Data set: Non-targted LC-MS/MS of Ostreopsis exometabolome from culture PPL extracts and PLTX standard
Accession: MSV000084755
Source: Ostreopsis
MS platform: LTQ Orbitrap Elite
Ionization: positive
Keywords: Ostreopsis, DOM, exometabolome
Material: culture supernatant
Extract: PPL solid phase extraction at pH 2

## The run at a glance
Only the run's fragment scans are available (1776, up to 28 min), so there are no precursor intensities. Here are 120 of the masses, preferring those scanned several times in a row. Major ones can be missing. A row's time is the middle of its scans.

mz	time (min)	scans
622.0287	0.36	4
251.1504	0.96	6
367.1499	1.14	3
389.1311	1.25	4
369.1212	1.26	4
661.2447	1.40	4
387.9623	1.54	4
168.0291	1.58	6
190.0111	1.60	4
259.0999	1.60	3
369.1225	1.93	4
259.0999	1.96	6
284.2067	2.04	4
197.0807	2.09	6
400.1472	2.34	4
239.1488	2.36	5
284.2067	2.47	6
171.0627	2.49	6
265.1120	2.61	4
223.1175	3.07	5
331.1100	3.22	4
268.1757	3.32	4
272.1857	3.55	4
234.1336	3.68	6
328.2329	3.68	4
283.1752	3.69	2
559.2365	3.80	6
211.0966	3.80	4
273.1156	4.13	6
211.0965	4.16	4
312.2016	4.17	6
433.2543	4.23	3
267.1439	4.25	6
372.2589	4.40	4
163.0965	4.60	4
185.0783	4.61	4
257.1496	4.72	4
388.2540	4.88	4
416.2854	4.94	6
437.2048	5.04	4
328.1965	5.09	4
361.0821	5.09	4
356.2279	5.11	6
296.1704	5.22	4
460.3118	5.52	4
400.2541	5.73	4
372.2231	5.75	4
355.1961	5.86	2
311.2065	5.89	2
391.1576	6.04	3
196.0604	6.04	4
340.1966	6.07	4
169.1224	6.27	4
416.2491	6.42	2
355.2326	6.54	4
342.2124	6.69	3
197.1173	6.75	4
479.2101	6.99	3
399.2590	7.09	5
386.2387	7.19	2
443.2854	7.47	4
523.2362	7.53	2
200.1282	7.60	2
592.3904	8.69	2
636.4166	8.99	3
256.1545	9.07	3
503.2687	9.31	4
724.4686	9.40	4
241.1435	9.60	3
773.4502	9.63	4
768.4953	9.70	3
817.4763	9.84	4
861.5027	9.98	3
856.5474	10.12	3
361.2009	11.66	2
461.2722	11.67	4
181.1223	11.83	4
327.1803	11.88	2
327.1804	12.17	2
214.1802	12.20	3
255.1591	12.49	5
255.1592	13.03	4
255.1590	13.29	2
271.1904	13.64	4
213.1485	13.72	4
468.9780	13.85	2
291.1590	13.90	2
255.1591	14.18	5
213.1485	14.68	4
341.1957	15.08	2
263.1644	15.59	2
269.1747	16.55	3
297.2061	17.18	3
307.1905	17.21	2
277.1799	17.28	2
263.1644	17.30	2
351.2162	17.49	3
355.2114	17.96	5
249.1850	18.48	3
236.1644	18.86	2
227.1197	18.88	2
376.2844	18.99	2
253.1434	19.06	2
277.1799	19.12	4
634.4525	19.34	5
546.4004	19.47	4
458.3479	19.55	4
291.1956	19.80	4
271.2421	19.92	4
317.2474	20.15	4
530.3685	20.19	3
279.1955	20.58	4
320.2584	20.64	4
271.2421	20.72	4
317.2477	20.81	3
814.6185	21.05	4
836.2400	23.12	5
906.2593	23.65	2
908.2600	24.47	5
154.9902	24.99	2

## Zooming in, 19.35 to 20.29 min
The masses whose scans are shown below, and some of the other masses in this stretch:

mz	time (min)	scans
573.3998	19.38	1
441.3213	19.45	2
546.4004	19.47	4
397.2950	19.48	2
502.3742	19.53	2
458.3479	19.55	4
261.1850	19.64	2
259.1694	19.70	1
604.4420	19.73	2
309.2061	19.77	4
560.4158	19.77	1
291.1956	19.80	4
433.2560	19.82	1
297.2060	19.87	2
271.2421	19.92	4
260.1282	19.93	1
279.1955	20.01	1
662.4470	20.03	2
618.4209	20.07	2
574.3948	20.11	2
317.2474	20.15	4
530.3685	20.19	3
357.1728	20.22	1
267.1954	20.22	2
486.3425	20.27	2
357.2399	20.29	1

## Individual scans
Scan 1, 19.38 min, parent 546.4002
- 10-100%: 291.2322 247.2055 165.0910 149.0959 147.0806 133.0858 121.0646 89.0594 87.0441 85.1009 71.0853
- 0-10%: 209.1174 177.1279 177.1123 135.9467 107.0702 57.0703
Likely formula C29H52O8 ([M+NH4]+, ion C29H56NO8+). Estimated probability 0.98. Likely class: Phenol ethers.
Peak assignments:
- 57.0703 = C4H9+
- 71.0853 = C5H11+
- 85.1009 = C6H13+
- 87.0441 = C4H7O2+
- 107.0702 = C4H11O3+
- 121.0646 = C8H9O+
- 147.0806 = C10H11O+
- 149.0959 = C10H13O+
- 165.0910 = C10H13O2+
- 177.1279 = C12H17O+
- 209.1174 = C12H17O3+
- 247.2055 = C17H27O+
- 291.2322 = C19H31O2+
Structure candidates for C29H52O8 [M+NH4]+, most likely first:
- CCCCCCCCCc1ccc(OCCOCCOCCOCCOCCOCCOCCO)cc1, p=0.49
- CCCCCCC(C)(C)c1ccc(OCCOCCOCCOCCOCCOCCOCCO)cc1, p=0.06
- CCC(C)CCC(CC)c1ccc(OCCOCCOCCOCCOCCOCCOCCO)cc1, p=0.05
- CC(C)CCCCCCc1ccc(OCCOCCOCCOCCOCCOCCOCCO)cc1, p=0.03
- not listed, p=0.37

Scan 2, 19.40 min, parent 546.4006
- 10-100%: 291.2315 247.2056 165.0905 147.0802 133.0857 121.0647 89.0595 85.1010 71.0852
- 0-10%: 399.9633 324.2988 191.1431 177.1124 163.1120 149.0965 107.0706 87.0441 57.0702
Likely formula C29H52O8 ([M+NH4]+, ion C29H56NO8+). Estimated probability 0.98.
Peak assignments:
- 57.0702 = C4H9+
- 71.0852 = C5H11+
- 85.1010 = C6H13+
- 87.0441 = C4H7O2+
- 107.0706 = C4H11O3+
- 121.0647 = C8H9O+
- 147.0802 = C10H11O+
- 149.0965 = C10H13O+
- 163.1120 = C11H15O+
- 165.0905 = C10H13O2+
- 191.1431 = C13H19O+
- 247.2056 = C17H27O+
- 291.2315 = C19H31O2+
Structure candidates for C29H52O8 [M+NH4]+, most likely first:
- CCCCCCCCCc1ccc(OCCOCCOCCOCCOCCOCCOCCO)cc1, p=0.49
- CCCCCCC(C)(C)c1ccc(OCCOCCOCCOCCOCCOCCOCCO)cc1, p=0.06
- CCC(C)CCC(CC)c1ccc(OCCOCCOCCOCCOCCOCCOCCO)cc1, p=0.05
- CC(C)CCCCCCc1ccc(OCCOCCOCCOCCOCCOCCOCCO)cc1, p=0.03
- not listed, p=0.37

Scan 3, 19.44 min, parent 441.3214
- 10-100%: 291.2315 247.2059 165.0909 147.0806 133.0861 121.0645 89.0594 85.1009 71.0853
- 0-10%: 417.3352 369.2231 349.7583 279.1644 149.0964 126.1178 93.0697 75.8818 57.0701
Tentatively CCCCCCCCCc1ccc(OCCOCCOCCOCCOCCO)cc1 or a related isomer (C25H44O6, [M+H]+). Estimated probability 0.52.
Peak assignments:
- 57.0701 = C4H9+
- 71.0853 = C5H11+
- 85.1009 = C6H13+
- 93.0697 = C7H9+
- 121.0645 = C8H9O+
- 147.0806 = C10H11O+
- 149.0964 = C10H13O+
- 165.0909 = C10H13O2+
- 247.2059 = C17H27O+
- 291.2315 = C19H31O2+
Structure candidates for C25H44O6 [M+H]+, most likely first:
- CCCCCCCCCc1ccc(OCCOCCOCCOCCOCCO)cc1, p=0.28
- CCCCCCC(C)(C)c1ccc(OCCOCCOCCOCCOCCO)cc1, p=0.14
- not listed, p=0.58

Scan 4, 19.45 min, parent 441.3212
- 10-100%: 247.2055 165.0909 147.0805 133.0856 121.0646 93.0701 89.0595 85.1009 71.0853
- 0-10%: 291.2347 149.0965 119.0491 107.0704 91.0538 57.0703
Tentatively CCCCCCCCCc1ccc(OCCOCCOCCOCCOCCO)cc1 or a related isomer (C25H44O6, [M+H]+). Estimated probability 0.52.
Peak assignments:
- 57.0703 = C4H9+
- 71.0853 = C5H11+
- 85.1009 = C6H13+
- 91.0538 = C7H7+
- 93.0701 = C7H9+
- 107.0704 = C4H11O3+
- 119.0491 = C8H7O+
- 121.0646 = C8H9O+
- 147.0805 = C10H11O+
- 149.0965 = C10H13O+
- 165.0909 = C10H13O2+
- 247.2055 = C17H27O+
Structure candidates for C25H44O6 [M+H]+, most likely first:
- CCCCCCCCCc1ccc(OCCOCCOCCOCCOCCO)cc1, p=0.28
- CCCCCCC(C)(C)c1ccc(OCCOCCOCCOCCOCCO)cc1, p=0.14
- not listed, p=0.58

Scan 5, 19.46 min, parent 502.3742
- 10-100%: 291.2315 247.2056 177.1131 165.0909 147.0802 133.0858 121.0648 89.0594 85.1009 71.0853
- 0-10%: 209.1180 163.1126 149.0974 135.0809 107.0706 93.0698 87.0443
Tentatively CCCCCCCCCc1ccc(OCCOCCOCCOCCOCCOCCO)cc1 or a related isomer (C27H48O7, [M+NH4]+). Estimated probability 0.52. Likely class: Phenol ethers.
Peak assignments:
- 71.0853 = C5H11+
- 85.1009 = C6H13+
- 87.0443 = C4H7O2+
- 93.0698 = C7H9+
- 107.0706 = C4H11O3+
- 121.0648 = C8H9O+
- 135.0809 = C9H11O+
- 147.0802 = C10H11O+
- 165.0909 = C10H13O2+
- 209.1180 = C12H17O3+
- 247.2056 = C17H27O+
Structure candidates for C27H48O7 [M+NH4]+, most likely first:
- CCCCCCCCCc1ccc(OCCOCCOCCOCCOCCOCCO)cc1, p=0.41
- CCCCCCC(C)(C)c1ccc(OCCOCCOCCOCCOCCOCCO)cc1, p=0.15
- CCCCCCCCCc1ccccc1OCCOCCOCCOCCOCCOCCO, p=0.05
- not listed, p=0.39

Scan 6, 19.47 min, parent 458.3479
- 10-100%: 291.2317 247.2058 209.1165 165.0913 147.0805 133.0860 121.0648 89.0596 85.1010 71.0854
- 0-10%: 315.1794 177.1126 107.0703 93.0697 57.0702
Tentatively CCCCCCCCCc1ccc(OCCOCCOCCOCCOCCO)cc1 or a related isomer (C25H44O6, [M+NH4]+). Estimated probability 0.51. Likely class: Benzene and substituted derivatives.
Peak assignments:
- 57.0702 = C4H9+
- 71.0854 = C5H11+
- 85.1010 = C6H13+
- 93.0697 = C7H9+
- 107.0703 = C4H11O3+
- 121.0648 = C8H9O+
- 147.0805 = C10H11O+
- 165.0913 = C10H13O2+
- 209.1165 = C12H17O3+
- 247.2058 = C17H27O+
- 315.1794 = C16H27O6+
Structure candidates for C25H44O6 [M+NH4]+, most likely first:
- CCCCCCCCCc1ccc(OCCOCCOCCOCCOCCO)cc1, p=0.17
- CCCCCCC(C)(C)c1ccc(OCCOCCOCCOCCOCCO)cc1, p=0.13
- not listed, p=0.70

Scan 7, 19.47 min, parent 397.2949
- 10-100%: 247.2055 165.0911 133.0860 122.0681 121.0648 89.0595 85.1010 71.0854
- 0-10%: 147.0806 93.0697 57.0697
Likely formula C23H40O5 ([M+H]+, ion C23H41O5+). Estimated probability 0.90.
Peak assignments:
- 57.0697 = C4H9+
- 71.0854 = C5H11+
- 85.1010 = C6H13+
- 93.0697 = C7H9+
- 121.0648 = C8H9O+
- 147.0806 = C10H11O+
- 165.0911 = C10H13O2+
- 247.2055 = C17H27O+
Structure candidates for C23H40O5 [M+H]+, most likely first:
- nonoxynol 4, CCCCCCCCCc1ccc(OCCOCCOCCOCCO)cc1, p=0.28
- CCCCCCC(C)(C)c1ccc(OCCOCCOCCOCCO)cc1, p=0.09
- not listed, p=0.63

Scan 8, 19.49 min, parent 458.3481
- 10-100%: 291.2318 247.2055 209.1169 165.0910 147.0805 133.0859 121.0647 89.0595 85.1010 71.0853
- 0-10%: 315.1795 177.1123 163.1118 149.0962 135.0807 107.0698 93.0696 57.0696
Likely formula C25H44O6 ([M+NH4]+, ion C25H48NO6+). Estimated probability 0.97.
Peak assignments:
- 57.0696 = C4H9+
- 71.0853 = C5H11+
- 85.1010 = C6H13+
- 93.0696 = C7H9+
- 107.0698 = C4H11O3+
- 121.0647 = C8H9O+
- 135.0807 = C9H11O+
- 147.0805 = C10H11O+
- 149.0962 = C10H13O+
- 163.1118 = C11H15O+
- 165.0910 = C10H13O2+
- 209.1169 = C12H17O3+
- 247.2055 = C17H27O+
- 315.1795 = C16H27O6+
Structure candidates for C25H44O6 [M+NH4]+, most likely first:
- CCCCCCC(C)(C)c1ccc(OCCOCCOCCOCCOCCO)cc1, p=0.28
- CCCCCCCCCc1ccc(OCCOCCOCCOCCOCCO)cc1, p=0.14
- not listed, p=0.58

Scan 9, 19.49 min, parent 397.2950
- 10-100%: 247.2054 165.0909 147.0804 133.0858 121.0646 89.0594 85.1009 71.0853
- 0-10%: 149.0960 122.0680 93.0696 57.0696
Likely formula C23H40O5 ([M+H]+, ion C23H41O5+). Estimated probability 0.98.
Peak assignments:
- 57.0696 = C4H9+
- 71.0853 = C5H11+
- 85.1009 = C6H13+
- 93.0696 = C7H9+
- 121.0646 = C8H9O+
- 147.0804 = C10H11O+
- 149.0960 = C10H13O+
- 165.0909 = C10H13O2+
- 247.2054 = C17H27O+
Structure candidates for C23H40O5 [M+H]+, most likely first:
- CCCCCCC(C)(C)c1ccc(OCCOCCOCCOCCO)cc1, p=0.17
- nonoxynol 4, CCCCCCCCCc1ccc(OCCOCCOCCOCCO)cc1, p=0.15
- not listed, p=0.68

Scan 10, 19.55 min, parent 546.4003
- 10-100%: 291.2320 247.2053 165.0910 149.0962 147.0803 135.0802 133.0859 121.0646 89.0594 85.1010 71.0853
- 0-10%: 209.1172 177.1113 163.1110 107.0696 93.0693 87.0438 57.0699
Tentatively CCCCCCCCCc1ccc(OCCOCCOCCOCCOCCOCCOCCO)cc1 or a related isomer (C29H52O8, [M+NH4]+). Estimated probability 0.52.
Peak assignments:
- 57.0699 = C4H9+
- 71.0853 = C5H11+
- 85.1010 = C6H13+
- 87.0438 = C4H7O2+
- 93.0693 = C7H9+
- 107.0696 = C4H11O3+
- 121.0646 = C8H9O+
- 135.0802 = C9H11O+
- 147.0803 = C10H11O+
- 149.0962 = C10H13O+
- 163.1110 = C11H15O+
- 165.0910 = C10H13O2+
- 209.1172 = C12H17O3+
- 247.2053 = C17H27O+
- 291.2320 = C19H31O2+
Structure candidates for C29H52O8 [M+NH4]+, most likely first:
- CCCCCCCCCc1ccc(OCCOCCOCCOCCOCCOCCOCCO)cc1, p=0.21
- CCCCCCC(C)(C)c1ccc(OCCOCCOCCOCCOCCOCCOCCO)cc1, p=0.18
- not listed, p=0.61

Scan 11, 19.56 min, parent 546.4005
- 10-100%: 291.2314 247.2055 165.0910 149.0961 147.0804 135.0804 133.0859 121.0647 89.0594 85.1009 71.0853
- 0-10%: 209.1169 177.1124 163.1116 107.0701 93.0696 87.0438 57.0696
Tentatively CCCCCCCCCc1ccc(OCCOCCOCCOCCOCCOCCOCCO)cc1 or a related isomer (C29H52O8, [M+NH4]+). Estimated probability 0.52. Likely class: Benzene and substituted derivatives.
Peak assignments:
- 57.0696 = C4H9+
- 71.0853 = C5H11+
- 85.1009 = C6H13+
- 87.0438 = C4H7O2+
- 93.0696 = C7H9+
- 107.0701 = C4H11O3+
- 121.0647 = C8H9O+
- 135.0804 = C9H11O+
- 147.0804 = C10H11O+
- 149.0961 = C10H13O+
- 163.1116 = C11H15O+
- 165.0910 = C10H13O2+
- 209.1169 = C12H17O3+
- 247.2055 = C17H27O+
- 291.2314 = C19H31O2+
Structure candidates for C29H52O8 [M+NH4]+, most likely first:
- CCCCCCCCCc1ccc(OCCOCCOCCOCCOCCOCCOCCO)cc1, p=0.21
- CCCCCCC(C)(C)c1ccc(OCCOCCOCCOCCOCCOCCOCCO)cc1, p=0.18
- not listed, p=0.61

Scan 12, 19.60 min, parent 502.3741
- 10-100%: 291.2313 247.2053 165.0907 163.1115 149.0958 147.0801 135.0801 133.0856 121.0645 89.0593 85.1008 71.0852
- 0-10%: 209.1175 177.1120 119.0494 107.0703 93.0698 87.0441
Likely formula C27H48O7 ([M+NH4]+, ion C27H52NO7+). Estimated probability 0.96.
Peak assignments:
- 71.0852 = C5H11+
- 85.1008 = C6H13+
- 87.0441 = C4H7O2+
- 93.0698 = C7H9+
- 107.0703 = C4H11O3+
- 119.0494 = C8H7O+
- 121.0645 = C8H9O+
- 135.0801 = C9H11O+
- 147.0801 = C10H11O+
- 149.0958 = C10H13O+
- 163.1115 = C11H15O+
- 165.0907 = C10H13O2+
- 209.1175 = C12H17O3+
- 247.2053 = C17H27O+
Structure candidates for C27H48O7 [M+NH4]+, most likely first:
- CCCCCCC(C)(C)c1ccc(OCCOCCOCCOCCOCCOCCO)cc1, p=0.21
- CCCCCCCCCc1ccc(OCCOCCOCCOCCOCCOCCO)cc1, p=0.14
- not listed, p=0.65

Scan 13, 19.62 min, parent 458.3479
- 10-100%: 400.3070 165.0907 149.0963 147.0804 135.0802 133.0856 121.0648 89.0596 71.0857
Tentatively CCCCCCCCCc1ccc(OCCOCCOCCOCCOCCO)cc1 or a related isomer (C25H44O6, [M+NH4]+). Estimated probability 0.51.
Peak assignments:
- 71.0857 = C5H11+
- 121.0648 = C8H9O+
- 135.0802 = C9H11O+
- 147.0804 = C10H11O+
- 149.0963 = C10H13O+
- 165.0907 = C10H13O2+
Structure candidates for C25H44O6 [M+NH4]+, most likely first:
- CCCCCCCCCc1ccc(OCCOCCOCCOCCOCCO)cc1, p=0.16
- CCCCCCC(C)(C)c1ccc(OCCOCCOCCOCCOCCO)cc1, p=0.13
- not listed, p=0.71

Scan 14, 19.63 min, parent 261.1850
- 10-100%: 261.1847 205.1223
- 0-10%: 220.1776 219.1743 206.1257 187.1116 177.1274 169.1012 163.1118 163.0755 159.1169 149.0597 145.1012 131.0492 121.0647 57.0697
Ion formula C17H25O2+; adduct and structure open. Estimated probability 0.99.
Peak assignments:
- 57.0697 = C4H9+
- 121.0647 = C8H9O+
- 131.0492 = C9H7O+
- 145.1012 = C11H13+
- 149.0597 = C9H9O2+
- 159.1169 = C12H15+
- 163.0755 = C10H11O2+
- 163.1118 = C11H15O+
- 177.1274 = C12H17O+
- 187.1116 = C13H15O+
- 205.1223 = C13H17O2+
- 219.1743 = C15H23O+
- 261.1847 = precursor

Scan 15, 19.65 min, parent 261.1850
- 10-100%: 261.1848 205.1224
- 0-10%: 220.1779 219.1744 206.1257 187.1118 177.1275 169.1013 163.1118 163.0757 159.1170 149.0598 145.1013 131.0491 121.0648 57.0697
Ion formula C17H25O2+; adduct and structure open. Estimated probability 0.99.
Peak assignments:
- 57.0697 = C4H9+
- 121.0648 = C8H9O+
- 131.0491 = C9H7O+
- 145.1013 = C11H13+
- 149.0598 = C9H9O2+
- 159.1170 = C12H15+
- 163.0757 = C10H11O2+
- 163.1118 = C11H15O+
- 177.1275 = C12H17O+
- 187.1118 = C13H15O+
- 205.1224 = C13H17O2+
- 219.1744 = C15H23O+
- 261.1848 = precursor

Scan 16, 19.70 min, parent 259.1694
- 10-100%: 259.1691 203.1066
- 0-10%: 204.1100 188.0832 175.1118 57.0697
Ion formula C17H23O2+; adduct and structure open. Estimated probability 0.99.
Peak assignments:
- 57.0697 = C4H9+
- 175.1118 = C12H15O+
- 188.0832 = C12H12O2+•
- 203.1066 = C13H15O2+
- 259.1691 = precursor

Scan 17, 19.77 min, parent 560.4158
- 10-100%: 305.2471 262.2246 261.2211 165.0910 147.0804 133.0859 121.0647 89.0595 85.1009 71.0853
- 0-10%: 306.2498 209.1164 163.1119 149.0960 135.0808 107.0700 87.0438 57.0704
Likely formula C30H54O8 ([M+NH4]+, ion C30H58NO8+). Estimated probability 0.98.
Peak assignments:
- 57.0704 = C4H9+
- 71.0853 = C5H11+
- 85.1009 = C6H13+
- 87.0438 = C4H7O2+
- 107.0700 = C4H11O3+
- 121.0647 = C8H9O+
- 135.0808 = C9H11O+
- 147.0804 = C10H11O+
- 149.0960 = C10H13O+
- 163.1119 = C11H15O+
- 165.0910 = C10H13O2+
- 209.1164 = C12H17O3+
- 261.2211 = C18H29O+
- 305.2471 = C20H33O2+
Structure candidates for C30H54O8 [M+NH4]+, most likely first:
- CCCCCCCCCCc1ccc(OCCOCCOCCOCCOCCOCCOCCO)cc1 (in silico), p=0.14
- CCCCCCCC(C)(C)c1ccc(OCCOCCOCCOCCOCCOCCOCCO)cc1 (in silico), p=0.04
- not listed, p=0.82

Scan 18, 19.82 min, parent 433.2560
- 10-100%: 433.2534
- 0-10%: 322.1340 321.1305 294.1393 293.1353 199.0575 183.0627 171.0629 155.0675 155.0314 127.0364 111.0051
Likely formula C23H38O6 ([M+Na]+, ion C23H38NaO6+). Estimated probability 0.79.
Peak assignments:
- 111.0051 = C3H4NaO3+
- 127.0364 = C4H8NaO3+
- 155.0314 = C5H8NaO4+
- 155.0675 = C6H12NaO3+
- 171.0629 = C6H12NaO4+
- 183.0627 = C7H12NaO4+
- 199.0575 = C7H12NaO5+
- 293.1353 = C14H22NaO5+
- 321.1305 = C15H22NaO6+
- 433.2534 = precursor

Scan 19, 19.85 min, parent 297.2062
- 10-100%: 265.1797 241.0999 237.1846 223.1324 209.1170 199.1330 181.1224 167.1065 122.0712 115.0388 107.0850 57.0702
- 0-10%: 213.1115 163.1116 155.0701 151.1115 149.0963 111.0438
Likely formula C17H28O4 ([M+H]+, ion C17H29O4+). Estimated probability 0.80.
Peak assignments:
- 57.0702 = C4H9+
- 107.0850 = C8H11+
- 111.0438 = C6H7O2+
- 115.0388 = C5H7O3+
- 149.0963 = C10H13O+
- 151.1115 = C10H15O+
- 155.0701 = C8H11O3+
- 163.1116 = C11H15O+
- 167.1065 = C10H15O2+
- 181.1224 = C11H17O2+
- 199.1330 = C11H19O3+
- 209.1170 = C12H17O3+
- 213.1115 = C11H17O4+
- 223.1324 = C13H19O3+
- 237.1846 = C15H25O2+
- 265.1797 = C16H25O3+

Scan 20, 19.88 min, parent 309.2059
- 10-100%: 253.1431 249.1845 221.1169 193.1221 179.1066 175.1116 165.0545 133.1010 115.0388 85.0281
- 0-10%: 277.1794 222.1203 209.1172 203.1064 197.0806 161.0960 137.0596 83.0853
Likely formula C18H28O4 ([M+H]+, ion C18H29O4+). Estimated probability 0.81.
Peak assignments:
- 83.0853 = C6H11+
- 85.0281 = C4H5O2+
- 115.0388 = C5H7O3+
- 133.1010 = C10H13+
- 137.0596 = C8H9O2+
- 161.0960 = C11H13O+
- 165.0545 = C9H9O3+
- 175.1116 = C12H15O+
- 179.1066 = C11H15O2+
- 193.1221 = C12H17O2+
- 197.0806 = C10H13O4+
- 209.1172 = C12H17O3+
- 221.1169 = C13H17O3+
- 249.1845 = C16H25O2+
- 253.1431 = C14H21O4+
- 277.1794 = C17H25O3+

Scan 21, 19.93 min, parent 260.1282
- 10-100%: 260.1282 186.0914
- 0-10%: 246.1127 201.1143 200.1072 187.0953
Ion formula C15H18NO3+; adduct and structure open. Estimated probability 0.99.
Peak assignments:
- 186.0914 = C12H12NO+
- 200.1072 = C13H14NO+
- 246.1127 = C14H16NO3+
- 260.1282 = precursor

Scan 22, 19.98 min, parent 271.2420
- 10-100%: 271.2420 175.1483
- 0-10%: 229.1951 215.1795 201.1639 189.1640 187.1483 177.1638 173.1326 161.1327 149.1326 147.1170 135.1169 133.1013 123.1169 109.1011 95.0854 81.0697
Ion formula C20H31+; adduct and structure open. Estimated probability 1.00.
Peak assignments:
- 81.0697 = C6H9+
- 95.0854 = C7H11+
- 109.1011 = C8H13+
- 123.1169 = C9H15+
- 133.1013 = C10H13+
- 135.1169 = C10H15+
- 147.1170 = C11H15+
- 149.1326 = C11H17+
- 161.1327 = C12H17+
- 173.1326 = C13H17+
- 175.1483 = C13H19+
- 177.1638 = C13H21+
- 187.1483 = C14H19+
- 189.1640 = C14H21+
- 201.1639 = C15H21+
- 215.1795 = C16H23+
- 229.1951 = C17H25+
- 271.2420 = precursor

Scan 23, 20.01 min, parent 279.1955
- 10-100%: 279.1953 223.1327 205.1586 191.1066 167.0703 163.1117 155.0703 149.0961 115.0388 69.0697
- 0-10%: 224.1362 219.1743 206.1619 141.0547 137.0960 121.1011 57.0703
Ion formula C17H27O3+; adduct and structure open. Estimated probability 1.00.
Peak assignments:
- 57.0703 = C4H9+
- 69.0697 = C5H9+
- 115.0388 = C5H7O3+
- 121.1011 = C9H13+
- 137.0960 = C9H13O+
- 141.0547 = C7H9O3+
- 149.0961 = C10H13O+
- 155.0703 = C8H11O3+
- 163.1117 = C11H15O+
- 167.0703 = C9H11O3+
- 191.1066 = C12H15O2+
- 205.1586 = C14H21O+
- 219.1743 = C15H23O+
- 223.1327 = C13H19O3+
- 279.1953 = precursor

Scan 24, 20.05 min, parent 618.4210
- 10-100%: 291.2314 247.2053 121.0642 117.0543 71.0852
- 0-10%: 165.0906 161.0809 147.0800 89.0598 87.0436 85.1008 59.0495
Tentatively CCCCCCCCCc1ccc(OCCOCCOCCOCCOCCOCCOCCOCC(=O)OC)cc1 or a related isomer (C32H56O10, [M+NH4]+). Estimated probability 0.53. Likely class: Phenol ethers.
Peak assignments:
- 59.0495 = C3H7O+
- 71.0852 = C5H11+
- 85.1008 = C6H13+
- 87.0436 = C4H7O2+
- 89.0598 = C4H9O2+
- 117.0543 = C5H9O3+
- 121.0642 = C8H9O+
- 147.0800 = C10H11O+
- 161.0809 = C7H13O4+
- 165.0906 = C10H13O2+
- 247.2053 = C17H27O+
- 291.2314 = C19H31O2+
Structure candidates for C32H56O10 [M+NH4]+, most likely first:
- CCCCCCCCCc1ccc(OCCOCCOCCOCCOCCOCCOCCOCC(=O)OC)cc1, p=0.35
- CCCCCCCCCc1ccc(OCCOCCOCCOCCOCCOCCOCCOCCC(=O)O)cc1, p=0.07
- not listed, p=0.58

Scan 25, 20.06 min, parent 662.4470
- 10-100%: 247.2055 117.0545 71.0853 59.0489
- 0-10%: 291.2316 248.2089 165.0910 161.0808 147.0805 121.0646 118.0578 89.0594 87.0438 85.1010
Tentatively CCCCCCCCCc1ccc(OCCOCCOCCOCCOCCOCCOCCOCCOCC(=O)OC)cc1 or a related isomer (C34H60O11, [M+NH4]+). Estimated probability 0.53.
Peak assignments:
- 59.0489 = C3H7O+
- 71.0853 = C5H11+
- 85.1010 = C6H13+
- 87.0438 = C4H7O2+
- 89.0594 = C4H9O2+
- 117.0545 = C5H9O3+
- 121.0646 = C8H9O+
- 147.0805 = C10H11O+
- 161.0808 = C7H13O4+
- 165.0910 = C10H13O2+
- 247.2055 = C17H27O+
- 291.2316 = C19H31O2+
Structure candidates for C34H60O11 [M+NH4]+, most likely first:
- CCCCCCCCCc1ccc(OCCOCCOCCOCCOCCOCCOCCOCCOCC(=O)OC)cc1, p=0.40
- CCCCCCCCCc1ccc(OCCOCCOCCOCCOCCOCCOCCOCCOCCC(=O)O)cc1, p=0.05
- CCC(C)(C)CC(C)(C)c1ccc(OCCOCCOCCOCCOCCOCCOCCOCCOCC(=O)OC)cc1 (in silico), p=0.03
- not listed, p=0.52

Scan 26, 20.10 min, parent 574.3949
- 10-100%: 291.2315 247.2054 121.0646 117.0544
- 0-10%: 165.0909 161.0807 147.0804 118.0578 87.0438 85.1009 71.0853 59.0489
Tentatively CCCCCCCCCc1ccc(OCCOCCOCCOCCOCCOCCOCC(=O)OC)cc1 or a related isomer (C30H52O9, [M+NH4]+). Estimated probability 0.53. Likely class: Phenol ethers.
Peak assignments:
- 59.0489 = C3H7O+
- 71.0853 = C5H11+
- 85.1009 = C6H13+
- 87.0438 = C4H7O2+
- 117.0544 = C5H9O3+
- 121.0646 = C8H9O+
- 147.0804 = C10H11O+
- 161.0807 = C7H13O4+
- 165.0909 = C10H13O2+
- 247.2054 = C17H27O+
- 291.2315 = C19H31O2+
Structure candidates for C30H52O9 [M+NH4]+, most likely first:
- CCCCCCCCCc1ccc(OCCOCCOCCOCCOCCOCCOCC(=O)OC)cc1, p=0.41
- CCCCCCCCCc1ccc(OCCOCCOCCOCCOCCOCCOCCC(=O)O)cc1, p=0.19
- not listed, p=0.40

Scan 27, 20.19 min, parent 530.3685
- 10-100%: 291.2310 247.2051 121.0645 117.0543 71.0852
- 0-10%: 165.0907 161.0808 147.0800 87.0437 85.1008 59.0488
Tentatively CCCCCCCCCc1ccc(OCCOCCOCCOCCOCCOCC(=O)OC)cc1 or a related isomer (C28H48O8, [M+NH4]+). Estimated probability 0.51.
Peak assignments:
- 59.0488 = C3H7O+
- 71.0852 = C5H11+
- 85.1008 = C6H13+
- 87.0437 = C4H7O2+
- 117.0543 = C5H9O3+
- 121.0645 = C8H9O+
- 147.0800 = C10H11O+
- 161.0808 = C7H13O4+
- 165.0907 = C10H13O2+
- 247.2051 = C17H27O+
- 291.2310 = C19H31O2+
Structure candidates for C28H48O8 [M+NH4]+, most likely first:
- CCCCCCCCCc1ccc(OCCOCCOCCOCCOCCOCC(=O)OC)cc1, p=0.27
- CCCCCCC(C)(C)c1ccc(OCCOCCOCCOCCOCCOCC(=O)OC)cc1 (in silico), p=0.09
- not listed, p=0.64

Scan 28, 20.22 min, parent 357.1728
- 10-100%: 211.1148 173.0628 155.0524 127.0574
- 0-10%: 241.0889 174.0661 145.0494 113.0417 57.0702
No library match. Tentative formulas, best first: C18H29O5S+ 0.34. Neutral losses: C6H10O4 to 211.1148. Small ions: 145.0494 C6H9O4+.

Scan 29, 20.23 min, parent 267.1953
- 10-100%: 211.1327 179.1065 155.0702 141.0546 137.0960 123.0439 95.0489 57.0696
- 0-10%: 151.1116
Ion formula C16H27O3+; adduct and structure open. Estimated probability 0.95.
Peak assignments:
- 57.0696 = C4H9+
- 95.0489 = C6H7O+
- 123.0439 = C7H7O2+
- 137.0960 = C9H13O+
- 141.0546 = C7H9O3+
- 151.1116 = C10H15O+
- 155.0702 = C8H11O3+
- 179.1065 = C11H15O2+
- 211.1327 = C12H19O3+

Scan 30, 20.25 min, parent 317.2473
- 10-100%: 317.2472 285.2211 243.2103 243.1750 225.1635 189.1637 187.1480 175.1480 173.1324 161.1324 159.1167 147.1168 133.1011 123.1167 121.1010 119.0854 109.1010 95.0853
Ion formula C21H33O2+; adduct and structure open. Estimated probability 1.00.
Peak assignments:
- 95.0853 = C7H11+
- 109.1010 = C8H13+
- 119.0854 = C9H11+
- 121.1010 = C9H13+
- 123.1167 = C9H15+
- 133.1011 = C10H13+
- 147.1168 = C11H15+
- 159.1167 = C12H15+
- 161.1324 = C12H17+
- 173.1324 = C13H17+
- 175.1480 = C13H19+
- 187.1480 = C14H19+
- 189.1637 = C14H21+
- 243.1750 = C17H23O+
- 243.2103 = C18H27+
- 285.2211 = C20H29O+
- 317.2472 = precursor

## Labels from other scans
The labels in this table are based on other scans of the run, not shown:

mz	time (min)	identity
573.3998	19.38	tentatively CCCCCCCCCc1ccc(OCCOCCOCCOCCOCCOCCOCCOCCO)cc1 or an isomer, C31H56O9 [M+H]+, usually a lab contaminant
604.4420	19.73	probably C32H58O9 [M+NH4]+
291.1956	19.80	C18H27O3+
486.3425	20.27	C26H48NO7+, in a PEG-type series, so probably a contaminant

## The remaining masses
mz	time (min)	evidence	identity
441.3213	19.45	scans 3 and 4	tentatively CCCCCCCCCc1ccc(OCCOCCOCCOCCOCCO)cc1 or an isomer, C25H44O6 [M+H]+, usually a lab contaminant
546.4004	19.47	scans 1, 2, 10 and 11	tentatively CCCCCCCCCc1ccc(OCCOCCOCCOCCOCCOCCOCCO)cc1 or an isomer, C29H52O8 [M+NH4]+, usually a lab contaminant
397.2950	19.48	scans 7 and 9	probably C23H40O5 [M+H]+
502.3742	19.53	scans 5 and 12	tentatively CCCCCCCCCc1ccc(OCCOCCOCCOCCOCCOCCO)cc1 or an isomer, C27H48O7 [M+NH4]+, usually a lab contaminant
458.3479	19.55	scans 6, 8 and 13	tentatively CCCCCCCCCc1ccc(OCCOCCOCCOCCOCCO)cc1 or an isomer, C25H44O6 [M+NH4]+, usually a lab contaminant
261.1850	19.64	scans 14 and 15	C17H25O2+
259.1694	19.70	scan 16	C17H23O2+
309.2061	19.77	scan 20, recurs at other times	probably C18H28O4 [M+H]+ (perhaps background, or a peak's tail)
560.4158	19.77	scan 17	probably C30H54O8 [M+NH4]+
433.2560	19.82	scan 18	probably C23H38O6 [M+Na]+
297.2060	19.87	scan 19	probably C17H28O4 [M+H]+
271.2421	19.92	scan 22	C20H31+
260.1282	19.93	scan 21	C15H18NO3+
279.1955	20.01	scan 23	C17H27O3+
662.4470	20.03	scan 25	tentatively CCCCCCCCCc1ccc(OCCOCCOCCOCCOCCOCCOCCOCCOCC(=O)OC)cc1 or an isomer, C34H60O11 [M+NH4]+, usually a lab contaminant
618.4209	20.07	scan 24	tentatively CCCCCCCCCc1ccc(OCCOCCOCCOCCOCCOCCOCCOCC(=O)OC)cc1 or an isomer, C32H56O10 [M+NH4]+, usually a lab contaminant
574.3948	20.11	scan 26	tentatively CCCCCCCCCc1ccc(OCCOCCOCCOCCOCCOCCOCC(=O)OC)cc1 or an isomer, C30H52O9 [M+NH4]+, usually a lab contaminant
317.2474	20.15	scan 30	C21H33O2+
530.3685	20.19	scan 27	tentatively CCCCCCCCCc1ccc(OCCOCCOCCOCCOCCOCC(=O)OC)cc1 or an isomer, C28H48O8 [M+NH4]+, usually a lab contaminant
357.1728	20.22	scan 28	not assigned
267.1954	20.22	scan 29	C16H27O3+
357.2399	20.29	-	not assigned